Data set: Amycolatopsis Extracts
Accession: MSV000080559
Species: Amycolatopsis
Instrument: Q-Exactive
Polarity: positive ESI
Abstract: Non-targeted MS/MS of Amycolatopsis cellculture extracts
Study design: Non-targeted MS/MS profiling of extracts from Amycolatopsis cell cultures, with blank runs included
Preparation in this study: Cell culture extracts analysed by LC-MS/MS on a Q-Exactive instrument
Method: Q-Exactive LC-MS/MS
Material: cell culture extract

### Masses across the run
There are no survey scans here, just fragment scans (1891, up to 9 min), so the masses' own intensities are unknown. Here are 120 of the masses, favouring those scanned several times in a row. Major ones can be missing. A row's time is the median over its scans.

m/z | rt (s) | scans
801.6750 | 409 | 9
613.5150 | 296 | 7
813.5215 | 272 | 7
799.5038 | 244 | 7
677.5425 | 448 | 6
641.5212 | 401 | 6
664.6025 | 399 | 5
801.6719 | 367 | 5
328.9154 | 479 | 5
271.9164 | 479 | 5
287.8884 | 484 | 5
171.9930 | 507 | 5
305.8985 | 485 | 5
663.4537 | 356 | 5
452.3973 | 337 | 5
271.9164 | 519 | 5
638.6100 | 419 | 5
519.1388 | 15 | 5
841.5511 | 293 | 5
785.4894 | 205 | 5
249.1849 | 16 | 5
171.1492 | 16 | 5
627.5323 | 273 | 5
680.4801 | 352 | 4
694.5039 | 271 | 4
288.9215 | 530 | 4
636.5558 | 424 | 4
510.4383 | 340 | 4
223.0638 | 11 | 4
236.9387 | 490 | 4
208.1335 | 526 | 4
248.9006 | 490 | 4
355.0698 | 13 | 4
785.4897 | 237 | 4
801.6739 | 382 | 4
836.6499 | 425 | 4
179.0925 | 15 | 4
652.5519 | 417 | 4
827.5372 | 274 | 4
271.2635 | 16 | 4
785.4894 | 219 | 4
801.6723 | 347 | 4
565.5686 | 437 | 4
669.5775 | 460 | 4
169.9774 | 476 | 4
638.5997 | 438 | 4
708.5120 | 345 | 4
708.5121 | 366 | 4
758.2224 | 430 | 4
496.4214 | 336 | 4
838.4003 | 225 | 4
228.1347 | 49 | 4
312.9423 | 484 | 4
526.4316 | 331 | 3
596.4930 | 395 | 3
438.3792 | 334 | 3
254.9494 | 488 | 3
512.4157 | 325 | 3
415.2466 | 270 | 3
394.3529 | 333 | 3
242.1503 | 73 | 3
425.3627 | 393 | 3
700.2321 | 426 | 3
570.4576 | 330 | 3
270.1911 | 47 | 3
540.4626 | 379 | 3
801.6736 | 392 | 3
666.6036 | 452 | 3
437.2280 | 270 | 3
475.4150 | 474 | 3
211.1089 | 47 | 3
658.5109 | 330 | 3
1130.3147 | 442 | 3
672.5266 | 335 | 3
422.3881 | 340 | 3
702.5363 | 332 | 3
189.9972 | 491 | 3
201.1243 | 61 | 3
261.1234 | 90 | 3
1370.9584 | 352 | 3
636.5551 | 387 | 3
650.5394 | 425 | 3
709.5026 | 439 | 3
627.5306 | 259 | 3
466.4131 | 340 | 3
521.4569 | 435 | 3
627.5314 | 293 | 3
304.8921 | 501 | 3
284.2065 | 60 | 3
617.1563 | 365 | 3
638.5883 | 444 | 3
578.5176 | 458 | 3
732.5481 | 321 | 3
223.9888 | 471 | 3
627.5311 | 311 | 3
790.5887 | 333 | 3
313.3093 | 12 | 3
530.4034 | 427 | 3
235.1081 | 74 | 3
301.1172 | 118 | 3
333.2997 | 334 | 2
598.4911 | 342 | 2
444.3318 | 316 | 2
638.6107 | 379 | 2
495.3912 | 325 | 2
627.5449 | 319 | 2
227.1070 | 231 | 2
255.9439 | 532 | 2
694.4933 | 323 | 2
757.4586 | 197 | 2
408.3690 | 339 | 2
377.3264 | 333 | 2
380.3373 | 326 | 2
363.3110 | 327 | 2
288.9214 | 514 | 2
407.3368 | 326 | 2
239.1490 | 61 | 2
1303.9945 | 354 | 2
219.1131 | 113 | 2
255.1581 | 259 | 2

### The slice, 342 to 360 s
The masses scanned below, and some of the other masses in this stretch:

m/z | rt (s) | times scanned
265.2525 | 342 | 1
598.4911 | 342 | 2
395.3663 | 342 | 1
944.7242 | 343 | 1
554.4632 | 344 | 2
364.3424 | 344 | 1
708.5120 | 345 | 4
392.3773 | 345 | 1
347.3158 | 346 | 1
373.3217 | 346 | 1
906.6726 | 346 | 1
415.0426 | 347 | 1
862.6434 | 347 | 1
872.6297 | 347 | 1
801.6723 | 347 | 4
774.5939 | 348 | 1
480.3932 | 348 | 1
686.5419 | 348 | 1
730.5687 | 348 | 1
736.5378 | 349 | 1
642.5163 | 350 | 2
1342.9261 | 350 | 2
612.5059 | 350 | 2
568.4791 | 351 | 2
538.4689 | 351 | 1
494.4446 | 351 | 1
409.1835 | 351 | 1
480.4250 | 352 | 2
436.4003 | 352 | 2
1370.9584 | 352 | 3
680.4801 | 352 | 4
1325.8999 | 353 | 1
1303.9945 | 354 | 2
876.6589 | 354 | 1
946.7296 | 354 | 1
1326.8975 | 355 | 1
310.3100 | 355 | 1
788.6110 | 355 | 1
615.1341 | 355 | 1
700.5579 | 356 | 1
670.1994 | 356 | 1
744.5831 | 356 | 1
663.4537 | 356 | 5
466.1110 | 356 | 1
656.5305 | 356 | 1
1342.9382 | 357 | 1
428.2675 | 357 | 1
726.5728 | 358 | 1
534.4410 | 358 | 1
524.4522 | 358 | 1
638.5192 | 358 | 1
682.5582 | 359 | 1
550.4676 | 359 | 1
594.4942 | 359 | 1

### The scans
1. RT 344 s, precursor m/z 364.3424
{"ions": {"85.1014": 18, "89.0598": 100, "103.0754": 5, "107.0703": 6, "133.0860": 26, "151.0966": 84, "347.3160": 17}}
[M+NH4]+ of C20H42O4; a weak lead is 2-[2-(2-tetradecoxyethoxy)ethoxy]ethanol, CCCCCCCCCCCCCCOCCOCCOCCO or something close to it. Confidence 0.61.
Peak formulas, by exact mass:
85.1014 = C6H13+
103.0754 = C5H11O2+
107.0703 = C4H11O3+
151.0966 = C6H15O4+
347.3160 = C20H43O4+

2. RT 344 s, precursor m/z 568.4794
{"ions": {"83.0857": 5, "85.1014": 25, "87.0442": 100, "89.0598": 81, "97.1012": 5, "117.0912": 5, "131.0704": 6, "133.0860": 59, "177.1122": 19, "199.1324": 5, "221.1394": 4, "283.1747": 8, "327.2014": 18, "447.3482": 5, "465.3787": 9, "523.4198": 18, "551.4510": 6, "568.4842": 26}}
[M+NH4]+ of C30H62O8; a weak lead is CCCCCCCCCCCCCCCCOCCOCCOCCOCCOCCOCCOCCO or something close to it. Confidence 0.66.
Peak formulas, by exact mass:
83.0857 = C6H11+
85.1014 = C6H13+
87.0442 = C4H7O2+
97.1012 = C7H13+
117.0912 = C6H13O2+
131.0704 = C6H11O3+
199.1324 = C11H19O3+
283.1747 = C12H27O7+
327.2014 = C14H31O8+
465.3787 = C25H53O7+
523.4198 = C28H59O8+
551.4510 = C30H63O8+
568.4842 = C30H66NO8+ precursor

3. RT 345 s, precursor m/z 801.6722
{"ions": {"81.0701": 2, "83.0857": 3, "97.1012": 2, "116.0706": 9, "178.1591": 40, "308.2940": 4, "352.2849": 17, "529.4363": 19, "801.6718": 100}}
Small ions: 116.0706 C5H10NO2+, 97.1012 C7H13+, 83.0857 C6H11+.

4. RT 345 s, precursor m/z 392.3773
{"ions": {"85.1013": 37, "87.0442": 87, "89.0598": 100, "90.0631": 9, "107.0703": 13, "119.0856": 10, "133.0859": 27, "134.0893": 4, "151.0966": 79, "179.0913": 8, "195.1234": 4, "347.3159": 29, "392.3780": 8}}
Small ions: 119.0856 C9H11+, 107.0703 C4H11O3+, 89.0598 C4H9O2+, 87.0442 C4H7O2+, 85.1013 C6H13+. Commonly read as 89.0598 (polyethylene glycol unit), though other structures fit.

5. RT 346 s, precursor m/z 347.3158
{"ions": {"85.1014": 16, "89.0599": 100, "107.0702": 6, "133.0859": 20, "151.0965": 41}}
Appears at about the same time as scan 1, and the two masses fit one molecule, C20H42O4, as [M+NH4]+ there and [M+H]+ here. That would make the ion C20H43O4+.
Peak formulas, by exact mass:
85.1014 = C6H13+
107.0702 = C4H11O3+
151.0965 = C6H15O4+

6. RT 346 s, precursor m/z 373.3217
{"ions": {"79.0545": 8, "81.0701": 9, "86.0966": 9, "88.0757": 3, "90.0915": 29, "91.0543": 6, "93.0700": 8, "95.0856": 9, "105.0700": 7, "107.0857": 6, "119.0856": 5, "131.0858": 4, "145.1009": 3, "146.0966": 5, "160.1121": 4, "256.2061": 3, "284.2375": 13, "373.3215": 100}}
Best ion formula, uncertain: C24H41N2O+. Confidence 0.59.
Peak formulas, by exact mass:
79.0545 = C6H7+
81.0701 = C6H9+
86.0966 = C5H12N+
88.0757 = C4H10NO+
90.0915 = C4H12NO+
91.0543 = C7H7+
93.0700 = C7H9+
95.0856 = C7H11+
105.0700 = C8H9+
107.0857 = C8H11+
119.0856 = C9H11+
131.0858 = C10H11+
145.1009 = C11H13+
146.0966 = C10H12N+
160.1121 = C11H14N+
256.2061 = C18H26N+
284.2375 = C20H30N+
373.3215 = C24H41N2O+ precursor

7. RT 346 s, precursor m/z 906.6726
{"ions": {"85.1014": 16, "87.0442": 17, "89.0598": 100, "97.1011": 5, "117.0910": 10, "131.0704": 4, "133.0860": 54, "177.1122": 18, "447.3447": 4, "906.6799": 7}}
Ion C45H96NO16+, likely [M+NH4]+ of C45H92O16; structure open. Confidence 0.93.
Peak formulas, by exact mass:
85.1014 = C6H13+
87.0442 = C4H7O2+
89.0598 = C4H9O2+
97.1011 = C7H13+
117.0910 = C6H13O2+
131.0704 = C6H11O3+
133.0860 = C6H13O3+
177.1122 = C8H17O4+
906.6799 = C45H96NO16+ precursor
Possible structures for C45H92O16 [M+NH4]+ (probability):
0.22 CCCCCCCCCCCCCCCOCCOCCOCCOCCOCCOCCOCCOCCOCCOCCOCCOCCOCCOCCOCCO
0.78 none of these

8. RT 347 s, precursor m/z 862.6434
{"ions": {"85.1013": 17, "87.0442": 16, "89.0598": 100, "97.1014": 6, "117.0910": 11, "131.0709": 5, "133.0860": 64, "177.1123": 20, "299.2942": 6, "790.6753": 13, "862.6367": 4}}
Ion C43H92NO15+, likely [M+NH4]+ of C43H88O15; structure open. Confidence 0.96.
Peak formulas, by exact mass:
85.1013 = C6H13+
87.0442 = C4H7O2+
89.0598 = C4H9O2+
97.1014 = C7H13+
117.0910 = C6H13O2+
131.0709 = C6H11O3+
133.0860 = C6H13O3+
177.1123 = C8H17O4+
299.2942 = C19H39O2+
862.6367 = C43H92NO15+ precursor

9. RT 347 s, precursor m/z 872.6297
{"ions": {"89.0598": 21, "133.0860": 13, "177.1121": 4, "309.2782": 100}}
Ion C44H90NO15+, likely [M+NH4]+ of C44H86O15; structure open. Confidence 0.93.
Peak formulas, by exact mass:
89.0598 = C4H9O2+
133.0860 = C6H13O3+
177.1121 = C8H17O4+
309.2782 = C20H37O2+
Possible structures for C44H86O15 [M+NH4]+ (probability):
0.20 CCCCCCCCC=CCCCCCCCC(=O)OCCOCCOCCOCCOCCOCCOCCOCCOCCOCCOCCOCCOCCO (in silico)
0.80 none of these

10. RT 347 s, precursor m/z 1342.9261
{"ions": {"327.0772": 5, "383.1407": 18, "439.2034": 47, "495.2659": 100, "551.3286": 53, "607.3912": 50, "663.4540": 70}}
Ion formula C84H130NO8P2+; adduct and structure open. Another ion of the same compound would help confirm this. Some main peaks are unassigned, so the spectrum may be mixed.

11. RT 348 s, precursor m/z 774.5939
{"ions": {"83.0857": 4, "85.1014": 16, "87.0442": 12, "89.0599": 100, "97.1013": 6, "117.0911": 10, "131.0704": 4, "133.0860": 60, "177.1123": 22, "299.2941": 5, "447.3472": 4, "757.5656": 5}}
Ion C39H84NO13+, likely [M+NH4]+ of C39H80O13; structure open. Confidence 0.99. Class: Organooxygen compounds.
Peak formulas, by exact mass:
83.0857 = C6H11+
85.1014 = C6H13+
87.0442 = C4H7O2+
89.0599 = C4H9O2+
97.1013 = C7H13+
117.0911 = C6H13O2+
131.0704 = C6H11O3+
133.0860 = C6H13O3+
177.1123 = C8H17O4+
299.2941 = C19H39O2+
757.5656 = C39H81O13+
Possible structures for C39H80O13 [M+NH4]+ (probability):
0.49 CCCCCCCCCCCCCCCOCCOCCOCCOCCOCCOCCOCCOCCOCCOCCOCCOCCO
0.51 none of these

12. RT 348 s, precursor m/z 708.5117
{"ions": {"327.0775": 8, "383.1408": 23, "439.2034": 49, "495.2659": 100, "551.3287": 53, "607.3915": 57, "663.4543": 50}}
Losses from the precursor: C2H7N to 663.4543. Formula candidates: C44H71NO4P+, score 0.12.

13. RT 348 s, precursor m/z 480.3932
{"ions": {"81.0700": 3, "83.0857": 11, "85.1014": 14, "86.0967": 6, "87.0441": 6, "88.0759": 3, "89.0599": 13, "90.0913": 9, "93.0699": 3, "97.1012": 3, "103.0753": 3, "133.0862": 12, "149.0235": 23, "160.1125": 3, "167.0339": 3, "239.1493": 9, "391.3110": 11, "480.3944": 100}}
Small ions: 160.1125 C11H14N+, 133.0862 C6H13O3+, 97.1012 C7H13+, 93.0699 C7H9+, 90.0913 C4H12NO+, 89.0599 C4H9O2+, 88.0759 C4H10NO+, 87.0441 C4H7O2+, 86.0967 C5H12N+, 85.1014 C6H13+, 83.0857 C6H11+, 81.0700 C6H9+. Commonly read as 133.0862 (polyethylene glycol unit), 89.0599 (polyethylene glycol unit), 86.0967 (leucine or isoleucine immonium), though other structures fit.

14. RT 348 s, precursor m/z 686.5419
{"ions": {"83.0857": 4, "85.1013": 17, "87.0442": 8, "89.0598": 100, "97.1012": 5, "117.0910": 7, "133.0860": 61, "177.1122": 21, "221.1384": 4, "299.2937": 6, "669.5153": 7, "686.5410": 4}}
[M+NH4]+ of C35H72O11; a weak lead is CCCCCCCCCCCCCCCOCCOCCOCCOCCOCCOCCOCCOCCOCCOCCO or something close to it. Confidence 0.52.
Peak formulas, by exact mass:
83.0857 = C6H11+
85.1013 = C6H13+
87.0442 = C4H7O2+
89.0598 = C4H9O2+
97.1012 = C7H13+
117.0910 = C6H13O2+
133.0860 = C6H13O3+
177.1122 = C8H17O4+
221.1384 = C10H21O5+
299.2937 = C19H39O2+
669.5153 = C35H73O11+
686.5410 = C35H76NO11+ precursor
Possible structures for C35H72O11 [M+NH4]+ (probability):
0.40 CCCCCCCCCCCCCCCOCCOCCOCCOCCOCCOCCOCCOCCOCCOCCO
0.60 none of these

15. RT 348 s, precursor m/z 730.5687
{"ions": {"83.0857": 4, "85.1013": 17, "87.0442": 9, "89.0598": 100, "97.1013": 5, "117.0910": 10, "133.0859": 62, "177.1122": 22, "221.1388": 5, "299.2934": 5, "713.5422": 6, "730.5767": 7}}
[M+NH4]+ of C37H76O12; a weak lead is CCCCCCCCCCCCCCCOCCOCCOCCOCCOCCOCCOCCOCCOCCOCCOCCO or something close to it. Confidence 0.52.
Peak formulas, by exact mass:
83.0857 = C6H11+
85.1013 = C6H13+
87.0442 = C4H7O2+
89.0598 = C4H9O2+
97.1013 = C7H13+
117.0910 = C6H13O2+
133.0859 = C6H13O3+
177.1122 = C8H17O4+
221.1388 = C10H21O5+
299.2934 = C19H39O2+
713.5422 = C37H77O12+
730.5767 = C37H80NO12+ precursor
Possible structures for C37H76O12 [M+NH4]+ (probability):
0.41 CCCCCCCCCCCCCCCOCCOCCOCCOCCOCCOCCOCCOCCOCCOCCOCCO
0.59 none of these

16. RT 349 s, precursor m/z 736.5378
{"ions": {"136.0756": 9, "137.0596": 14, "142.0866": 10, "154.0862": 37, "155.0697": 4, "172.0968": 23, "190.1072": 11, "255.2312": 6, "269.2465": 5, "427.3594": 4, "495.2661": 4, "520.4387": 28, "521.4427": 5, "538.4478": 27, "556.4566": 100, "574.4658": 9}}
Formula candidates: C42H74NO9+, score 0.76. Top candidate: [M+H]+ of C42H73NO9. If C42H74NO9+: assigned ions: 574.4658 C32H64NO7+, 556.4566 C32H62NO6+, 538.4478 C32H60NO5+, 520.4387 C32H58NO4+, 427.3594 C29H47O2+, 269.2465 C17H33O2+, 255.2312 C16H31O2+, 190.1072 C8H16NO4+, 172.0968 C8H14NO3+, 155.0697 C8H11O3+, 154.0862 C8H12NO2+, 142.0866 C7H12NO2+, 137.0596 C8H9O2+, 136.0756 C8H10NO+.

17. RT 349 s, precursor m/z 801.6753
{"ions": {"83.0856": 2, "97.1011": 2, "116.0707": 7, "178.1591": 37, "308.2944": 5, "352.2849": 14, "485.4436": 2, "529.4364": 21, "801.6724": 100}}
Small ions: 116.0707 C5H10NO2+, 83.0856 C6H11+.

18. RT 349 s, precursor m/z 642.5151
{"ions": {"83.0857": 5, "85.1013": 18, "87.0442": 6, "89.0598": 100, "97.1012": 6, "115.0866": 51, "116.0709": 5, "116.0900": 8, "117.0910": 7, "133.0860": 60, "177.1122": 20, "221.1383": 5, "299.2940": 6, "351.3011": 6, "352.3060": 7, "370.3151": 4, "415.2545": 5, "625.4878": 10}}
Ion C33H72NO10+, likely [M+NH4]+ of C33H68O10; structure open. Confidence 0.96. Class: Organooxygen compounds.
Peak formulas, by exact mass:
83.0857 = C6H11+
85.1013 = C6H13+
87.0442 = C4H7O2+
89.0598 = C4H9O2+
97.1012 = C7H13+
133.0860 = C6H13O3+
177.1122 = C8H17O4+
221.1383 = C10H21O5+
299.2940 = C19H39O2+
415.2545 = C18H39O10+
625.4878 = C33H69O10+
Possible structures for C33H68O10 [M+NH4]+ (probability):
0.51 CCCCCCCCCCCCCCCOCCOCCOCCOCCOCCOCCOCCOCCOCCO
0.49 none of these

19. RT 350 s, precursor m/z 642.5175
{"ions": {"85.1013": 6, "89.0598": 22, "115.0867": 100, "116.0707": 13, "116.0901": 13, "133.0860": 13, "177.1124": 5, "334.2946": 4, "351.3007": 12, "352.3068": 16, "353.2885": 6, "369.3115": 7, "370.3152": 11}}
Ion formula C33H72NO10+; adduct and structure open. A better scan would help confirm this. Some main peaks are unassigned, so the spectrum may be mixed.

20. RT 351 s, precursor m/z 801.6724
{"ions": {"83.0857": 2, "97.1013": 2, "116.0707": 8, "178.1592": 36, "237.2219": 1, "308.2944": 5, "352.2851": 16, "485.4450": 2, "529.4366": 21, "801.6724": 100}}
Small ions: 116.0707 C5H10NO2+, 97.1013 C7H13+, 83.0857 C6H11+.

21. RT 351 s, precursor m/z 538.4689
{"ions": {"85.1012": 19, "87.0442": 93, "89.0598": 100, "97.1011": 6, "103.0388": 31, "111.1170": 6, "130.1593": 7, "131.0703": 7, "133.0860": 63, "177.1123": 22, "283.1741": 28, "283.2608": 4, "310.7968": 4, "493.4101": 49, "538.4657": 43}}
Ion C29H64NO7+, likely [M+NH4]+ of C29H60O7; structure open. A better scan would help confirm this. Confidence 0.75.
Peak formulas, by exact mass:
85.1012 = C6H13+
87.0442 = C4H7O2+
97.1011 = C7H13+
103.0388 = C4H7O3+
111.1170 = C8H15+
131.0703 = C6H11O3+
283.1741 = C12H27O7+
493.4101 = C27H57O7+
538.4657 = C29H64NO7+ precursor
Possible structures for C29H60O7 [M+NH4]+ (probability):
0.29 CCCCCCCCCCCCCCOCC(C)OCC(C)OCC(C)OCCOCCOCCO
0.03 CCCCCCCCCCCCCCCOCC(C)OCC(C)OCCOCCOCCOCCO
0.68 none of these

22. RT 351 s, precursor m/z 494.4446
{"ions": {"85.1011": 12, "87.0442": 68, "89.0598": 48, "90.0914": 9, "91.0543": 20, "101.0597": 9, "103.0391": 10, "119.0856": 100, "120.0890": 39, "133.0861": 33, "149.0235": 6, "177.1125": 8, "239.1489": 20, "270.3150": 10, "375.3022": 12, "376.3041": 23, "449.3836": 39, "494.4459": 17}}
Small ions: 133.0861 C6H13O3+, 119.0856 C9H11+, 103.0391 C4H7O3+, 91.0543 C7H7+, 90.0914 C4H12NO+, 89.0598 C4H9O2+, 87.0442 C4H7O2+, 85.1011 C6H13+. Commonly read as 133.0861 (polyethylene glycol unit), 91.0543 (benzyl or tropylium), 89.0598 (polyethylene glycol unit), though other structures fit.

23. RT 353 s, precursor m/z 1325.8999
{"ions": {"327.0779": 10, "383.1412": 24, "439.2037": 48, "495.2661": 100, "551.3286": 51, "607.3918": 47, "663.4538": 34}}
[2M+H]+ of C42H63O4P, probably Tris(2,4-di-tert-butylphenyl)phosphate, CC(C)(C)c1ccc(OP(=O)(Oc2ccc(C(C)(C)C)cc2C(C)(C)C)Oc2ccc(C(C)(C)C)cc2C(C)(C)C)c(C(C)(C)C)c1. Another ion of the same compound would help confirm this. Confidence 0.74.
Peak formulas, by exact mass:
327.0779 = C18H16O4P+
383.1412 = C22H24O4P+

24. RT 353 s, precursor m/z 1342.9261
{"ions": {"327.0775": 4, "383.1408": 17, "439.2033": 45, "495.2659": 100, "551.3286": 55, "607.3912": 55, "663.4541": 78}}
Appears at about the same time as scan 23, and the two masses fit one molecule, C42H63O4P, as [2M+H]+ there and [2M+NH4]+ here. The ion is then C84H130NO8P2+.

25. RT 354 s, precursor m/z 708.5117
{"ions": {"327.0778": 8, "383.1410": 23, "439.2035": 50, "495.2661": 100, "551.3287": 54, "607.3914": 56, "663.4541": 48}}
Losses from the precursor: C2H7N to 663.4541. Formula candidates: C44H71NO4P+, score 0.12.

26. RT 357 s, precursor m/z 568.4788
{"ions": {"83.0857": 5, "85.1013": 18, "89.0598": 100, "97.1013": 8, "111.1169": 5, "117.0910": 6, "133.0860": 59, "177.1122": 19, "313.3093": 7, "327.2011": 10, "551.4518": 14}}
[M+NH4]+ of C30H62O8; a weak lead is CCCCCCCCCCCCCCCCOCCOCCOCCOCCOCCOCCOCCO or something close to it. Confidence 0.70. Class: Organooxygen compounds.
Peak formulas, by exact mass:
83.0857 = C6H11+
85.1013 = C6H13+
97.1013 = C7H13+
111.1169 = C8H15+
117.0910 = C6H13O2+
327.2011 = C14H31O8+
551.4518 = C30H63O8+

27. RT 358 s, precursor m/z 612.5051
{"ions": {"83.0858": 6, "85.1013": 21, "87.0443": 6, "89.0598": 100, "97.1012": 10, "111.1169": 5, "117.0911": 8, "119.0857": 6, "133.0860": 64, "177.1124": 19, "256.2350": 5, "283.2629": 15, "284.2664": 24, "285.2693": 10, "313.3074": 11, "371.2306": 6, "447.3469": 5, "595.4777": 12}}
[M+NH4]+ of C32H66O9; a weak lead is CCCCCCCCCCCCCCCCOCCOCCOCCOCCOCCOCCOCCOCCO or something close to it. Confidence 0.52.
Peak formulas, by exact mass:
83.0858 = C6H11+
85.1013 = C6H13+
87.0443 = C4H7O2+
97.1012 = C7H13+
111.1169 = C8H15+
117.0911 = C6H13O2+
119.0857 = C9H11+
283.2629 = C18H35O2+
595.4777 = C32H67O9+

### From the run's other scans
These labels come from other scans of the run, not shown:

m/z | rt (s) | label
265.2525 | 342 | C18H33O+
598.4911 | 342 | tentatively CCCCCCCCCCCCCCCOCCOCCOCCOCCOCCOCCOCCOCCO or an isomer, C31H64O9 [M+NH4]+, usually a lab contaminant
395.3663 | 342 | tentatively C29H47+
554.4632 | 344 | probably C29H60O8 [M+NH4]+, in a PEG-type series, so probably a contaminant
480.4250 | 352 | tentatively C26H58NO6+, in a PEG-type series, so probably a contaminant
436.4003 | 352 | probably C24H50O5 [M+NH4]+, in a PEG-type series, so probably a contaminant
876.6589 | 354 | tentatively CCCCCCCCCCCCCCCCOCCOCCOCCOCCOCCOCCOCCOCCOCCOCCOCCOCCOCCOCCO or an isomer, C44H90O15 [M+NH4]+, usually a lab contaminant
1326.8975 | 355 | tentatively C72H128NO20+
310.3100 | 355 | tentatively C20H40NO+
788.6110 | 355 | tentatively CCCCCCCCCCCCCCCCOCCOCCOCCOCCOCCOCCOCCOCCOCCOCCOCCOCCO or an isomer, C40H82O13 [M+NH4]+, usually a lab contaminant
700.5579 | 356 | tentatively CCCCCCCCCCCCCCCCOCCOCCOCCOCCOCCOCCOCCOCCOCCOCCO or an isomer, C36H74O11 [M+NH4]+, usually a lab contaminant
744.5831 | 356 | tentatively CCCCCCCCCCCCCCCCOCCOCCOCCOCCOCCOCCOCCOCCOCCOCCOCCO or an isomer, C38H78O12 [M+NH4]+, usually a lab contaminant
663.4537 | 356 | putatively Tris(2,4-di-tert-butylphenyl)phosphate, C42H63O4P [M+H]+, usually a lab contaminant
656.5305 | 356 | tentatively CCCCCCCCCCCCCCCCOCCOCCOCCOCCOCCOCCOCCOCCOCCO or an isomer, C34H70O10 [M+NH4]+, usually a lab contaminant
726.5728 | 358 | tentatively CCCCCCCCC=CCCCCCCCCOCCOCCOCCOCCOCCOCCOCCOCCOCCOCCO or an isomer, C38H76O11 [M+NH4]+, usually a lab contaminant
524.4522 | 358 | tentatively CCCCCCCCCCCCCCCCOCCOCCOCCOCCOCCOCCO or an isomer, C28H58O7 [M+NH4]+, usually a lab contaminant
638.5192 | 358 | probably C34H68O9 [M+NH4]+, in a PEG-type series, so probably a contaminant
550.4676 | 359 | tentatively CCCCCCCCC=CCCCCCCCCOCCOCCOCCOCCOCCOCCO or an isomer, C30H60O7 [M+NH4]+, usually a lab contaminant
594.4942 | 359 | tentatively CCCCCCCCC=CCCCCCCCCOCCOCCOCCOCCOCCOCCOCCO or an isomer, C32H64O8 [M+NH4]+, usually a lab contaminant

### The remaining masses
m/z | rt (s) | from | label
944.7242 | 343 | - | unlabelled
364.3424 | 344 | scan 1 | tentatively 2-[2-(2-tetradecoxyethoxy)ethoxy]ethanol or an isomer, C20H42O4 [M+NH4]+, usually a lab contaminant
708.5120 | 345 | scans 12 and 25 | unlabelled
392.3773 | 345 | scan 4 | unlabelled
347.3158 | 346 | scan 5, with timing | probably [M+H]+ of the molecule that gives 364.3424 (tentatively 2-[2-(2-tetradecoxyethoxy)ethoxy]ethanol or an isomer), usually a lab contaminant
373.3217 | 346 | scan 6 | tentatively C24H41N2O+
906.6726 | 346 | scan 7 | probably C45H92O16 [M+NH4]+
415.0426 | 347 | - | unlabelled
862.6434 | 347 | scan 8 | probably C43H88O15 [M+NH4]+
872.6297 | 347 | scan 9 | probably C44H86O15 [M+NH4]+
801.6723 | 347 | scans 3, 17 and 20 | unlabelled
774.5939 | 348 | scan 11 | probably C39H80O13 [M+NH4]+, in a PEG-type series, so probably a contaminant
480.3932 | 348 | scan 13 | unlabelled
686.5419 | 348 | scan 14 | tentatively CCCCCCCCCCCCCCCOCCOCCOCCOCCOCCOCCOCCOCCOCCOCCO or an isomer, C35H72O11 [M+NH4]+, usually a lab contaminant
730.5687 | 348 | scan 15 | tentatively CCCCCCCCCCCCCCCOCCOCCOCCOCCOCCOCCOCCOCCOCCOCCOCCO or an isomer, C37H76O12 [M+NH4]+, usually a lab contaminant
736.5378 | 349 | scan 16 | unlabelled
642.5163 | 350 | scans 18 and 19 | probably C33H68O10 [M+NH4]+, in a PEG-type series, so probably a contaminant
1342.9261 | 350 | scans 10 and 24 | probably C84H130NO8P2+ (the spectrum may be mixed)
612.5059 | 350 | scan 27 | tentatively CCCCCCCCCCCCCCCCOCCOCCOCCOCCOCCOCCOCCOCCO or an isomer, C32H66O9 [M+NH4]+, usually a lab contaminant
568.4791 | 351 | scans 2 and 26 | tentatively CCCCCCCCCCCCCCCCOCCOCCOCCOCCOCCOCCOCCO or an isomer, C30H62O8 [M+NH4]+, usually a lab contaminant
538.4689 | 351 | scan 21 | probably C29H60O7 [M+NH4]+
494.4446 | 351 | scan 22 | unlabelled
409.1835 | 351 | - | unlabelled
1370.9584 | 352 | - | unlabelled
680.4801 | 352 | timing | probably [M+NH4]+ of the molecule that gives 663.4537 (putatively Tris(2,4-di-tert-butylphenyl)phosphate), usually a lab contaminant
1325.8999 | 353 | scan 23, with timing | probably [2M+H]+ of the molecule that gives 663.4537 (putatively Tris(2,4-di-tert-butylphenyl)phosphate), usually a lab contaminant
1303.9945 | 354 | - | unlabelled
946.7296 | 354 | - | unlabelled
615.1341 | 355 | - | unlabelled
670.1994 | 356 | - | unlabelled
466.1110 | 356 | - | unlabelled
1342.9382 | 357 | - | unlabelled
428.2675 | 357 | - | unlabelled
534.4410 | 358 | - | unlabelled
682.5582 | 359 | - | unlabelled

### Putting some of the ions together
- At 344 s, 2 masses probably come from one molecule, tentatively 2-[2-(2-tetradecoxyethoxy)ethoxy]ethanol or an isomer (C20H42O4), usually a lab contaminant: 364.3424 [M+NH4]+ and 347.3158 [M+H]+.
- At 356 s, 3 masses probably come from one molecule, putatively Tris(2,4-di-tert-butylphenyl)phosphate (C42H63O4P), usually a lab contaminant: 663.4537 [M+H]+, 680.4801 [M+NH4]+ and 1325.8999 [2M+H]+.